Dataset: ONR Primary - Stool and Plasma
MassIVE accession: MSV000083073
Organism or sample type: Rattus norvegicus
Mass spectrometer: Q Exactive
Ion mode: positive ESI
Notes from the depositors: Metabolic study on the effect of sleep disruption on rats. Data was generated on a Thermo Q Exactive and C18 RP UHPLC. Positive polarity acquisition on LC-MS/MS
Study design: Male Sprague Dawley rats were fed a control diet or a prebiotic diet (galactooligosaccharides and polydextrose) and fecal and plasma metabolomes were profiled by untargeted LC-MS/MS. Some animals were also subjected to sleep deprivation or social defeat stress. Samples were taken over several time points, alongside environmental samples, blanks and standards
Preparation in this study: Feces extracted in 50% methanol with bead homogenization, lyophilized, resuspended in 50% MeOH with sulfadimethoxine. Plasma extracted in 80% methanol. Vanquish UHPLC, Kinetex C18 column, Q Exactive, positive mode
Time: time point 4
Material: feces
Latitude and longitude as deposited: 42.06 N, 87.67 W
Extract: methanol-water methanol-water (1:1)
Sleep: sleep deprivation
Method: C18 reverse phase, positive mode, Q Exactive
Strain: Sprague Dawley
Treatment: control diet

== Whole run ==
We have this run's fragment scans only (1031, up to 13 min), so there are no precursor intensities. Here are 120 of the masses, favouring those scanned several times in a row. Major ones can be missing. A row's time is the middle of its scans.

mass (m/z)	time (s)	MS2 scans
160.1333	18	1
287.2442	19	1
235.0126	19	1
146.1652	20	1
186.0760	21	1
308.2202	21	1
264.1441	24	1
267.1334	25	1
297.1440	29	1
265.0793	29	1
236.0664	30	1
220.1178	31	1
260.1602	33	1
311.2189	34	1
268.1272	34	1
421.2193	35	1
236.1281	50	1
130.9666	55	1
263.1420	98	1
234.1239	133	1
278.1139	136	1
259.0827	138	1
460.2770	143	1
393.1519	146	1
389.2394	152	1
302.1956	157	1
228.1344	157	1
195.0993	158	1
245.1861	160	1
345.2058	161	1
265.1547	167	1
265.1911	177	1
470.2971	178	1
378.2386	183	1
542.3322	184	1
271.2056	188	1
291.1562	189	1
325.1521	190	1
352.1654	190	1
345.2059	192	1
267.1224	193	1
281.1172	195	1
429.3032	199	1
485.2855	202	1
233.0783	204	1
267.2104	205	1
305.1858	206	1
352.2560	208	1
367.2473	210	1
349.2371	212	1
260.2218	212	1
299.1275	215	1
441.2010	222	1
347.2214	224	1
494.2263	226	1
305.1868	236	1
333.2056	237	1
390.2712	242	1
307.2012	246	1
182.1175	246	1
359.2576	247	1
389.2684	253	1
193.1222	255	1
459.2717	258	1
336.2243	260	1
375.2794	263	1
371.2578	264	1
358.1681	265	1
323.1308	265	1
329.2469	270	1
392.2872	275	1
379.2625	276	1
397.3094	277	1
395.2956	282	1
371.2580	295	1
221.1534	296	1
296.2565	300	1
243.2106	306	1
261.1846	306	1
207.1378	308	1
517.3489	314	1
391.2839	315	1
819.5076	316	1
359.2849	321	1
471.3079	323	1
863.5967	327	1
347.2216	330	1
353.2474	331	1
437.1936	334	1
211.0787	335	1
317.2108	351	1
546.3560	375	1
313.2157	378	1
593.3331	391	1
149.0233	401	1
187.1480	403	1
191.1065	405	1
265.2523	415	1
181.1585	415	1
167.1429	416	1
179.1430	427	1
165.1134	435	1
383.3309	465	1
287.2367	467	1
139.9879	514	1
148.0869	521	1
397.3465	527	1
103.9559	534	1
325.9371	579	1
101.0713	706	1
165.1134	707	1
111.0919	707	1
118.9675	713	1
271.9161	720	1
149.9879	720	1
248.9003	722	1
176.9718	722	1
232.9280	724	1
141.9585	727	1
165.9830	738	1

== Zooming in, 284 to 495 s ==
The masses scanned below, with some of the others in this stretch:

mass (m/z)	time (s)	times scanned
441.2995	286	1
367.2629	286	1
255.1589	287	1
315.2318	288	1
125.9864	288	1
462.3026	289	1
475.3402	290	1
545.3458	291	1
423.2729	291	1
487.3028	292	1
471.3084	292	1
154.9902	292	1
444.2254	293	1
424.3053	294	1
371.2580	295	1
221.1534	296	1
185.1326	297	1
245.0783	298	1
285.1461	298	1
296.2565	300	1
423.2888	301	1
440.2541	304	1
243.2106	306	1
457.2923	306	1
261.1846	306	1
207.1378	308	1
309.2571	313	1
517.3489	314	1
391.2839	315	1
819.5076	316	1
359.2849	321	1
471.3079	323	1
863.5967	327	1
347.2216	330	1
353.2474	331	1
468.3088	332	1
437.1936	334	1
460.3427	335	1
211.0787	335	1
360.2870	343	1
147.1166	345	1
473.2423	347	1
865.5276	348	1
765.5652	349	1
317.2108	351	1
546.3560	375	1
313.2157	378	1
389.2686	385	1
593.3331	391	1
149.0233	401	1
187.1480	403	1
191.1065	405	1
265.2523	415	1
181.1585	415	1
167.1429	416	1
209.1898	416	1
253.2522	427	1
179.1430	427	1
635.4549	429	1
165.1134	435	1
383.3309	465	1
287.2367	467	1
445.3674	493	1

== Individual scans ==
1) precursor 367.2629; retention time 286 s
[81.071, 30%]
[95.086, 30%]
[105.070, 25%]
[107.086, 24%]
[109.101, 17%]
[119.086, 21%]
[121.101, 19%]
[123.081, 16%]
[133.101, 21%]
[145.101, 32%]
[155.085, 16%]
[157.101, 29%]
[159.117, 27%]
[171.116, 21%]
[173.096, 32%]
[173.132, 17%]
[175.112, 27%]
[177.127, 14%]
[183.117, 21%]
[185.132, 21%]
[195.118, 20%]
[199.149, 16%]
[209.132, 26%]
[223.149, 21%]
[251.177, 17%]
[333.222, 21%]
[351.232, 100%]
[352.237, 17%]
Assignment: Ion formula probably C25H35O2+. (p = 0.64).
Assigned peaks:
  81.071 = C6H9+
  95.086 = C7H11+
  105.070 = C8H9+
  107.086 = C8H11+
  109.101 = C8H13+
  119.086 = C9H11+
  121.101 = C9H13+
  123.081 = C8H11O+
  133.101 = C10H13+
  145.101 = C11H13+
  155.085 = C12H11+
  157.101 = C12H13+
  159.117 = C12H15+
  171.116 = C13H15+
  173.096 = C12H13O+
  173.132 = C13H17+
  175.112 = C12H15O+
  177.127 = C12H17O+
  183.117 = C14H15+
  185.132 = C14H17+
  195.118 = C15H15+
  199.149 = C15H19+
  209.132 = C16H17+
  223.149 = C17H19+
  333.222 = C24H29O+
  351.232 = C24H31O2+ (loss of CH4)

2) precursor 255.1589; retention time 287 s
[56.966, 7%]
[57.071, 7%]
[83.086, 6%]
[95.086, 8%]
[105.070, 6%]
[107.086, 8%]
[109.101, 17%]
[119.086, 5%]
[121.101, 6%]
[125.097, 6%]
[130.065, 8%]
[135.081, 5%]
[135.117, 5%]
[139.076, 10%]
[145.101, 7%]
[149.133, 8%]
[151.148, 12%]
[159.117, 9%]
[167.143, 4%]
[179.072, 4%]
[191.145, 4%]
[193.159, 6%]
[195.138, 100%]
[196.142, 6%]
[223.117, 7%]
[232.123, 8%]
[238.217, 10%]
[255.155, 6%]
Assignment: Likely formula C14H22O4 ([M+H]+, ion C14H23O4+). This scan alone may not settle the call. (p = 0.85).
Assigned peaks:
  57.071 = C4H9+
  83.086 = C6H11+
  95.086 = C7H11+
  105.070 = C8H9+
  107.086 = C8H11+
  109.101 = C8H13+
  119.086 = C9H11+
  121.101 = C9H13+
  125.097 = C8H13O+
  135.081 = C9H11O+
  135.117 = C10H15+
  139.076 = C8H11O2+
  145.101 = C11H13+
  149.133 = C11H17+
  151.148 = C11H19+
  159.117 = C12H15+
  167.143 = C11H19O+ (loss of C3H4O3)
  193.159 = C13H21O+ (loss of CH2O3)
  195.138 = C12H19O2+ (loss of C2H4O2)

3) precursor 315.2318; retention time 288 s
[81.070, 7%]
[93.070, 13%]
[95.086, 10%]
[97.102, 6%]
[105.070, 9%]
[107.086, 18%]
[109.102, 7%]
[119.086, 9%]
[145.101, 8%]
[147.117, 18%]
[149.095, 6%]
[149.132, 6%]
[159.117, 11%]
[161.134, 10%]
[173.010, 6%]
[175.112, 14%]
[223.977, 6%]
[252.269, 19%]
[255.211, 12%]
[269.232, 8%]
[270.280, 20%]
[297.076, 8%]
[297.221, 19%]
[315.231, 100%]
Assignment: The ion is C21H31O2+. (p = 1.00). Class: Steroids and steroid derivatives.
Candidates, with the chance of each:
  28% Alfaxalone, CC(=O)C1CCC2C3CCC4CC(O)CCC4(C)C3C(=O)CC12C as [M+H-H2O]+
  9% 16-Dehydropregnenolone, CC(=O)C1=CCC2C3CC=C4CC(O)CCC4(C)C3CCC12C as [M+H]+
  9% 17alpha-hydroxypregnenolone, CC(=O)C1(O)CCC2C3CC=C4CC(O)CCC4(C)C3CCC21C as [M+H-H2O]+
  8% CC(=O)C1=CCC2C3CCC4CCCCC4(C)C3C(=O)CC12C as [M+H]+
  46% not listed
Assigned peaks:
  81.070 = C6H9+
  93.070 = C7H9+
  95.086 = C7H11+
  97.102 = C7H13+
  105.070 = C8H9+
  107.086 = C8H11+
  109.102 = C8H13+
  119.086 = C9H11+
  145.101 = C11H13+
  147.117 = C11H15+
  149.132 = C11H17+
  159.117 = C12H15+
  161.134 = C12H17+
  175.112 = C12H15O+
  255.211 = C19H27+ (loss of C2H4O2)
  297.221 = C21H29O+ (loss of H2O)
  315.231 = precursor

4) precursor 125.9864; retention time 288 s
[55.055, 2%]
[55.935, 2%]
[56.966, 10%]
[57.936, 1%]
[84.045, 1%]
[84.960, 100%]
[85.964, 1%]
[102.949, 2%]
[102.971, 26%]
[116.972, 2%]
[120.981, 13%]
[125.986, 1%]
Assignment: Reads as calcium adduct ion (CaC3H4NO2+). (p = 0.65)

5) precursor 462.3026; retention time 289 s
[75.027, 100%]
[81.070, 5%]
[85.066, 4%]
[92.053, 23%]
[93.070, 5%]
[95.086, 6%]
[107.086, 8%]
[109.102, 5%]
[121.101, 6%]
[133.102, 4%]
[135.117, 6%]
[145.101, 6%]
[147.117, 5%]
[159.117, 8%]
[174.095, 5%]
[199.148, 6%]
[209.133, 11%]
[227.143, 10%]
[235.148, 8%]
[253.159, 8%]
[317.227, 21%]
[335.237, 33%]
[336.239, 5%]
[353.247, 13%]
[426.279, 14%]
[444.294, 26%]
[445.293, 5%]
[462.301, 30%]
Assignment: Tentatively CSCCNC(=O)CCC(C)C1CCC2C3C(=O)CC4CC(O)CCC4(C)C3CC(O)C12C (C27H45NO4S, [M+H-H2O]+). (p = 0.55).
Candidates for C27H45NO4S [M+H-H2O]+, with the chance of each:
  55% CSCCNC(=O)CCC(C)C1CCC2C3C(=O)CC4CC(O)CCC4(C)C3CC(O)C12C
  45% not listed
Assigned peaks:
  75.027 = C3H7S+
  81.070 = C6H9+
  85.066 = C5H9O+
  92.053 = C3H10NS+
  93.070 = C7H9+
  95.086 = C7H11+
  107.086 = C8H11+
  109.102 = C8H13+
  121.101 = C9H13+
  133.102 = C10H13+
  135.117 = C10H15+
  145.101 = C11H13+
  147.117 = C11H15+
  159.117 = C12H15+
  174.095 = C8H16NOS+
  199.148 = C15H19+
  209.133 = C16H17+
  227.143 = C16H19O+
  235.148 = C18H19+
  253.159 = C18H21O+
  317.227 = C24H29+
  335.237 = C24H31O+
  353.247 = C24H33O2+
  444.294 = C27H42NO2S+ (loss of H2O)
  462.301 = precursor

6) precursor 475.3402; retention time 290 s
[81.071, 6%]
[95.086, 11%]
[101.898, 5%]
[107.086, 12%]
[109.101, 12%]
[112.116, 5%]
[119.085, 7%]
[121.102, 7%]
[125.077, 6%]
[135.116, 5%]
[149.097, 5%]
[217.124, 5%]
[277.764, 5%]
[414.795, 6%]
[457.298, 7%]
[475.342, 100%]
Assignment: The ion is C29H47O5+. This scan alone may not settle the call. (p = 0.96).
Assigned peaks:
  81.071 = C6H9+
  95.086 = C7H11+
  107.086 = C8H11+
  109.101 = C8H13+
  119.085 = C9H11+
  121.102 = C9H13+
  135.116 = C10H15+
  475.342 = precursor

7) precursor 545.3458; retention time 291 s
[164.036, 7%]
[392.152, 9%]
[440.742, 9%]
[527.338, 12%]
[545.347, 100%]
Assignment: Ion formula probably C30H50NaO7+. This scan alone may not settle the call.

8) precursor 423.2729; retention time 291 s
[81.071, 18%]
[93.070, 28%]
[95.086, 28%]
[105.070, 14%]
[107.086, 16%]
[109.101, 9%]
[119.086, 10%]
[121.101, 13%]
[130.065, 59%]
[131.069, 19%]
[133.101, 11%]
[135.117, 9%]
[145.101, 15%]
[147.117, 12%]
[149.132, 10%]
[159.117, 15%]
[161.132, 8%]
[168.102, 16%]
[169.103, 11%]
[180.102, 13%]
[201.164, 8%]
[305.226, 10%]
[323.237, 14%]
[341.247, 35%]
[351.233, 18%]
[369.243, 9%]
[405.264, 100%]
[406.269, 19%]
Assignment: Likely formula C24H38O6 ([M+H]+, ion C24H39O6+). This scan alone may not settle the call. (p = 0.87).
Assigned peaks:
  81.071 = C6H9+
  93.070 = C7H9+
  95.086 = C7H11+
  105.070 = C8H9+
  107.086 = C8H11+
  109.101 = C8H13+
  119.086 = C9H11+
  121.101 = C9H13+
  133.101 = C10H13+
  135.117 = C10H15+
  145.101 = C11H13+
  147.117 = C11H15+
  149.132 = C11H17+
  159.117 = C12H15+
  161.132 = C12H17+
  201.164 = C15H21+
  305.226 = C23H29+
  323.237 = C23H31O+
  341.247 = C23H33O2+
  351.233 = C24H31O2+
  369.243 = C24H33O3+ (loss of 3 H2O)
  405.264 = C24H37O5+ (loss of H2O)

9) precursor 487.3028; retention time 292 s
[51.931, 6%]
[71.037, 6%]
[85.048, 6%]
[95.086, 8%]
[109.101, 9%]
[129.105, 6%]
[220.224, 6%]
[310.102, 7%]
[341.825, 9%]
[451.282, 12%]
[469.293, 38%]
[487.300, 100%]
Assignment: Tentative formulas, best first: C24H43N2O8+ 0.10. Mass differences fit H2O to 469.293, 2 H2O to 451.282. Small ions: 109.101 C8H13+.

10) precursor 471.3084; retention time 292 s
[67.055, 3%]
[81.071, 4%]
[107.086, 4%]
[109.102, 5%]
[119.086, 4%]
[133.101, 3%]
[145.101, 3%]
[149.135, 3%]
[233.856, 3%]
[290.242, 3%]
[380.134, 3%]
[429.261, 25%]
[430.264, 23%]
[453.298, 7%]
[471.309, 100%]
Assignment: Ion formula probably C27H44NaO5+. (p = 0.71).
Assigned peaks:
  67.055 = C5H7+
  81.071 = C6H9+
  107.086 = C8H11+
  109.102 = C8H13+
  119.086 = C9H11+
  133.101 = C10H13+
  145.101 = C11H13+
  429.261 = C24H38NaO5+ (loss of C3H6)
  453.298 = C27H42NaO4+ (loss of H2O)
  471.309 = precursor

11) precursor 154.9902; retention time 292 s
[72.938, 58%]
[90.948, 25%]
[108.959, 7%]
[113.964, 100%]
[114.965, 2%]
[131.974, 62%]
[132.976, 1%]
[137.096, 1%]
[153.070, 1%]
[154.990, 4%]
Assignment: Reads as inorganic or metal-containing ion. (p = 0.80)

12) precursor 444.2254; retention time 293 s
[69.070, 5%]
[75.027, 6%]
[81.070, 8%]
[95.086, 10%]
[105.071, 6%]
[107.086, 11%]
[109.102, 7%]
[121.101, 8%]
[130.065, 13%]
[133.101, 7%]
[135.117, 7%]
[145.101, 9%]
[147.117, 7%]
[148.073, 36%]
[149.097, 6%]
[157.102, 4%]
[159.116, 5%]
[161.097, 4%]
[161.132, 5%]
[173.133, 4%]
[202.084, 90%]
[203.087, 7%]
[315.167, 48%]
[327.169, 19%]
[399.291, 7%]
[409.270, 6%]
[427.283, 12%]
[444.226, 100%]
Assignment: Ion formula probably C25H31N3NaO3+. This scan alone may not settle the call. (p = 0.87).
Assigned peaks:
  69.070 = C5H9+
  81.070 = C6H9+
  95.086 = C7H11+
  105.071 = C8H9+
  107.086 = C8H11+
  109.102 = C8H13+
  121.101 = C9H13+
  130.065 = C9H8N+
  133.101 = C10H13+
  135.117 = C10H15+
  145.101 = C11H13+
  147.117 = C11H15+
  148.073 = C7H11NNaO+
  149.097 = C10H13O+
  157.102 = C12H13+
  159.116 = C12H15+
  161.097 = C11H13O+
  161.132 = C12H17+
  173.133 = C13H17+
  202.084 = C10H13NNaO2+
  315.167 = C16H24N2NaO3+
  327.169 = C17H24N2NaO3+
  444.226 = precursor

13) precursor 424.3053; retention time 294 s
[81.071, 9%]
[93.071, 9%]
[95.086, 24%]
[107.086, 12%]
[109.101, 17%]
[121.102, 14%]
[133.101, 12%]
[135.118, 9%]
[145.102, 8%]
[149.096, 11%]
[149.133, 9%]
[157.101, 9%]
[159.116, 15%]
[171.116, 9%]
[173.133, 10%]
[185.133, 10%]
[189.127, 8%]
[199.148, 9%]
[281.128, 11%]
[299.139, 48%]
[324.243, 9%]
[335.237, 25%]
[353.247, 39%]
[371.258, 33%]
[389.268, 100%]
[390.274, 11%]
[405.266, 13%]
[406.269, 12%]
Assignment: Tentatively CC(CCC(=O)O)C1CCC2C3C(=O)C(O)C4CC(O)CCC4(C)C3CCC12C or a related isomer (C24H38O5, [M+NH4]+). (p = 0.57). Class: Steroids and steroid derivatives.
Assigned peaks:
  81.071 = C6H9+
  93.071 = C7H9+
  95.086 = C7H11+
  107.086 = C8H11+
  109.101 = C8H13+
  121.102 = C9H13+
  133.101 = C10H13+
  135.118 = C10H15+
  145.102 = C11H13+
  149.096 = C10H13O+
  149.133 = C11H17+
  157.101 = C12H13+
  159.116 = C12H15+
  173.133 = C13H17+
  185.133 = C14H17+
  189.127 = C13H17O+
  199.148 = C15H19+
  335.237 = C24H31O+
  353.247 = C24H33O2+
  371.258 = C24H35O3+ (loss of 2 H2O + NH3)
  389.268 = C24H37O4+ (loss of H2O + NH3)

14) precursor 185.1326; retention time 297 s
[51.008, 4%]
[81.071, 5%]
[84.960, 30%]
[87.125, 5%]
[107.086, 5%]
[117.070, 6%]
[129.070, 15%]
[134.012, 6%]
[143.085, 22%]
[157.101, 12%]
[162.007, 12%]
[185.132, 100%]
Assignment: Ion formula probably C14H17+. (p = 0.85).
Assigned peaks:
  81.071 = C6H9+
  107.086 = C8H11+ (loss of C6H6)
  117.070 = C9H9+ (loss of C5H8)
  129.070 = C10H9+ (loss of C4H8)
  143.085 = C11H11+ (loss of C3H6)
  157.101 = C12H13+ (loss of C2H4)
  185.132 = precursor

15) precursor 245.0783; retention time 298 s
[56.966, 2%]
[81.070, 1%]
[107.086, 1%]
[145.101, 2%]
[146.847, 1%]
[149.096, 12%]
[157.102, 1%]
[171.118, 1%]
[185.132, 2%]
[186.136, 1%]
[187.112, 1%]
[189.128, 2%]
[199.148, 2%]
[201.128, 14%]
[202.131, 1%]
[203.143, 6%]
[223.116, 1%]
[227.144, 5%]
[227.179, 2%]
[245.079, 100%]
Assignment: The ion is C12H14NaO4+. Another ion of the same compound would help confirm this.

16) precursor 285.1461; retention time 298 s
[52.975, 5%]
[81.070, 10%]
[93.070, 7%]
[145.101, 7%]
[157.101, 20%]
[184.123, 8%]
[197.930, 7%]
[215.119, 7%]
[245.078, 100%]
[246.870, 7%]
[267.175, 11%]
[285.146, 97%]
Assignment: Ion formula probably C16H22NaO3+. This scan alone may not settle the call.

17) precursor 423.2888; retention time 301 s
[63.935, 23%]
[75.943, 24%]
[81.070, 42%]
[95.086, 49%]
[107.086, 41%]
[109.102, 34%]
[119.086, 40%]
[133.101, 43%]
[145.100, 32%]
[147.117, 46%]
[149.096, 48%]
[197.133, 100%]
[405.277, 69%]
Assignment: The ion is C28H39O3+. (p = 0.99).
Assigned peaks:
  81.070 = C6H9+
  95.086 = C7H11+
  107.086 = C8H11+
  109.102 = C8H13+
  119.086 = C9H11+
  133.101 = C10H13+
  145.100 = C11H13+
  147.117 = C11H15+
  149.096 = C10H13O+
  197.133 = C15H17+

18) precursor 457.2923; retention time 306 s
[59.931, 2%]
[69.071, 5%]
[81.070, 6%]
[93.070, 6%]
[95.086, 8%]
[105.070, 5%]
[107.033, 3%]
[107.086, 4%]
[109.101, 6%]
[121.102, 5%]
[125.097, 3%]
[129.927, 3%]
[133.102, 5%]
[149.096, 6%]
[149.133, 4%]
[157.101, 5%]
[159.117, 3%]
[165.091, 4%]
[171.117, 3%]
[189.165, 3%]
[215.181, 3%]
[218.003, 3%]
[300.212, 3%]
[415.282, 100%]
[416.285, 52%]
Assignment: Likely formula C26H42O5 ([M+Na]+, ion C26H42NaO5+). (p = 0.93).
Assigned peaks:
  69.071 = C5H9+
  81.070 = C6H9+
  93.070 = C7H9+
  95.086 = C7H11+
  105.070 = C8H9+
  109.101 = C8H13+
  121.102 = C9H13+
  133.102 = C10H13+
  149.096 = C10H13O+
  157.101 = C12H13+
  415.282 = C24H40NaO4+ (loss of C2H2O)

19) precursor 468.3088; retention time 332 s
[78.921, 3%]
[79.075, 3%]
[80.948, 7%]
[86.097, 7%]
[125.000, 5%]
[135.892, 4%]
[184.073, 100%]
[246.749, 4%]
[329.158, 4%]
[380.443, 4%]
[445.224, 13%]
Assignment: The ion is C22H47NO7P+. (p = 0.95). Class: Glycerophospholipids. This scan alone may not settle the call.
Assigned peaks:
  86.097 = C5H12N+
  125.000 = C2H6O4P+
  184.073 = C5H15NO4P+

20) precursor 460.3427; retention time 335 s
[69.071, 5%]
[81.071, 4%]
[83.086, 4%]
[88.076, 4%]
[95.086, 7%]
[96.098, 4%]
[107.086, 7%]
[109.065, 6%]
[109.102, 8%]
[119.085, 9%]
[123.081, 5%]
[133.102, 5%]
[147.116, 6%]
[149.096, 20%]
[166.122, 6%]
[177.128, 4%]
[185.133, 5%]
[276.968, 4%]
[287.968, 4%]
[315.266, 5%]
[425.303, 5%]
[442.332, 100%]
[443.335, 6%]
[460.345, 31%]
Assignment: The ion is C28H46NO4+. (p = 0.99).
Assigned peaks:
  69.071 = C5H9+
  81.071 = C6H9+
  88.076 = C4H10NO+
  95.086 = C7H11+
  107.086 = C8H11+
  109.065 = C7H9O+
  109.102 = C8H13+
  119.085 = C9H11+
  123.081 = C8H11O+
  133.102 = C10H13+
  147.116 = C11H15+
  149.096 = C10H13O+
  166.122 = C10H16NO+
  185.133 = C14H17+
  442.332 = C28H44NO3+ (loss of H2O)
  460.345 = precursor

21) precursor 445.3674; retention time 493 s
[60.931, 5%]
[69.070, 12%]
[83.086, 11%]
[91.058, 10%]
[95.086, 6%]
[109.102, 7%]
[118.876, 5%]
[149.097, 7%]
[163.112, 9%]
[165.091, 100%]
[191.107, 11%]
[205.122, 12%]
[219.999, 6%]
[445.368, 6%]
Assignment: The ion is C29H49O3+. (p = 1.00). Class: Prenol lipids.
Assigned peaks:
  69.070 = C5H9+
  83.086 = C6H11+
  95.086 = C7H11+
  109.102 = C8H13+
  149.097 = C10H13O+
  163.112 = C11H15O+
  165.091 = C10H13O2+
  191.107 = C12H15O2+
  205.122 = C13H17O2+
  445.368 = precursor

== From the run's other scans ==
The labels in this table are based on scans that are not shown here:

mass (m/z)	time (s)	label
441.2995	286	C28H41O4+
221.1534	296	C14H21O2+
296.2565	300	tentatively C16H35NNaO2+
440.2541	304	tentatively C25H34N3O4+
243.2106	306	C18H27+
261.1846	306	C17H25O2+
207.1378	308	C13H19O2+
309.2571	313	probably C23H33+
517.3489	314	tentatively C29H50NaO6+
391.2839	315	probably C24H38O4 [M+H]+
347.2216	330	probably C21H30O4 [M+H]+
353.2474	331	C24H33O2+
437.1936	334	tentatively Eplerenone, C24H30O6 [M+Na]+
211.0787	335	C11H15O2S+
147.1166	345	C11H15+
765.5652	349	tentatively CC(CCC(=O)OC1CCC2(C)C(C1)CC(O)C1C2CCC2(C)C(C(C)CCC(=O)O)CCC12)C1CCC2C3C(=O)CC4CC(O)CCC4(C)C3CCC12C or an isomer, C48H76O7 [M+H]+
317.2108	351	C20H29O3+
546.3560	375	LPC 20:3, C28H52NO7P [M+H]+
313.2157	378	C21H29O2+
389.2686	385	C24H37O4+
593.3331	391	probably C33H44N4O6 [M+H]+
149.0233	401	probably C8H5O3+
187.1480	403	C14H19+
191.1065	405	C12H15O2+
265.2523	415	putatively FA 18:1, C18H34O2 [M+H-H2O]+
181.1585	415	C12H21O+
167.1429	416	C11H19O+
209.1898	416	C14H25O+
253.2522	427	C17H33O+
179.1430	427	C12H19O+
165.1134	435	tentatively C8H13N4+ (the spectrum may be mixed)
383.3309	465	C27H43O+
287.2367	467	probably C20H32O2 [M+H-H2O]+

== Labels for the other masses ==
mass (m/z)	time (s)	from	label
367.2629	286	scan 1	tentatively C25H35O2+
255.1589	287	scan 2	probably C14H22O4 [M+H]+
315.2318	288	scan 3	C21H31O2+
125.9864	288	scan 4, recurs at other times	probably a calcium adduct ion (perhaps background, or a peak's tail)
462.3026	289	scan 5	tentatively CSCCNC(=O)CCC(C)C1CCC2C3C(=O)CC4CC(O)CCC4(C)C3CC(O)C12C, C27H45NO4S [M+H-H2O]+
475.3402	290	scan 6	probably C29H47O5+
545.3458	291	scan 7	tentatively C30H50NaO7+
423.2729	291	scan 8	probably C24H38O6 [M+H]+
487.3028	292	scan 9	no label
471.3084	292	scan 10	tentatively C27H44NaO5+
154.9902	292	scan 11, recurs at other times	probably an inorganic or metal-containing ion (perhaps background, or a peak's tail)
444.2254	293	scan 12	tentatively C25H31N3NaO3+
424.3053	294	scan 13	tentatively CC(CCC(=O)O)C1CCC2C3C(=O)C(O)C4CC(O)CCC4(C)C3CCC12C or an isomer, C24H38O5 [M+NH4]+
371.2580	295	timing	probably [M+H-2H2O]+ of the molecule that gives 424.3053 (C24H38O5)
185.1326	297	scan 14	tentatively C14H17+
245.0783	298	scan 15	probably C12H14NaO4+
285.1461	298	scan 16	tentatively C16H22NaO3+
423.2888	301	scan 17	C28H39O3+
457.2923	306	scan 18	probably C26H42O5 [M+Na]+
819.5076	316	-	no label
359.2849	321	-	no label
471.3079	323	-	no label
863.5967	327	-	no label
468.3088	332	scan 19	probably C22H47NO7P+
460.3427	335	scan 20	C28H46NO4+
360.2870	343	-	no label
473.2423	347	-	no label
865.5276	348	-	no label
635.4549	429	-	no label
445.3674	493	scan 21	C29H49O3+

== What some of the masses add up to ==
- At 294 s, 2 masses probably come from one molecule, tentatively CC(CCC(=O)O)C1CCC2C3C(=O)C(O)C4CC(O)CCC4(C)C3CCC12C or an isomer (C24H38O5): 424.3053 [M+NH4]+ and 371.2580 [M+H-2H2O]+.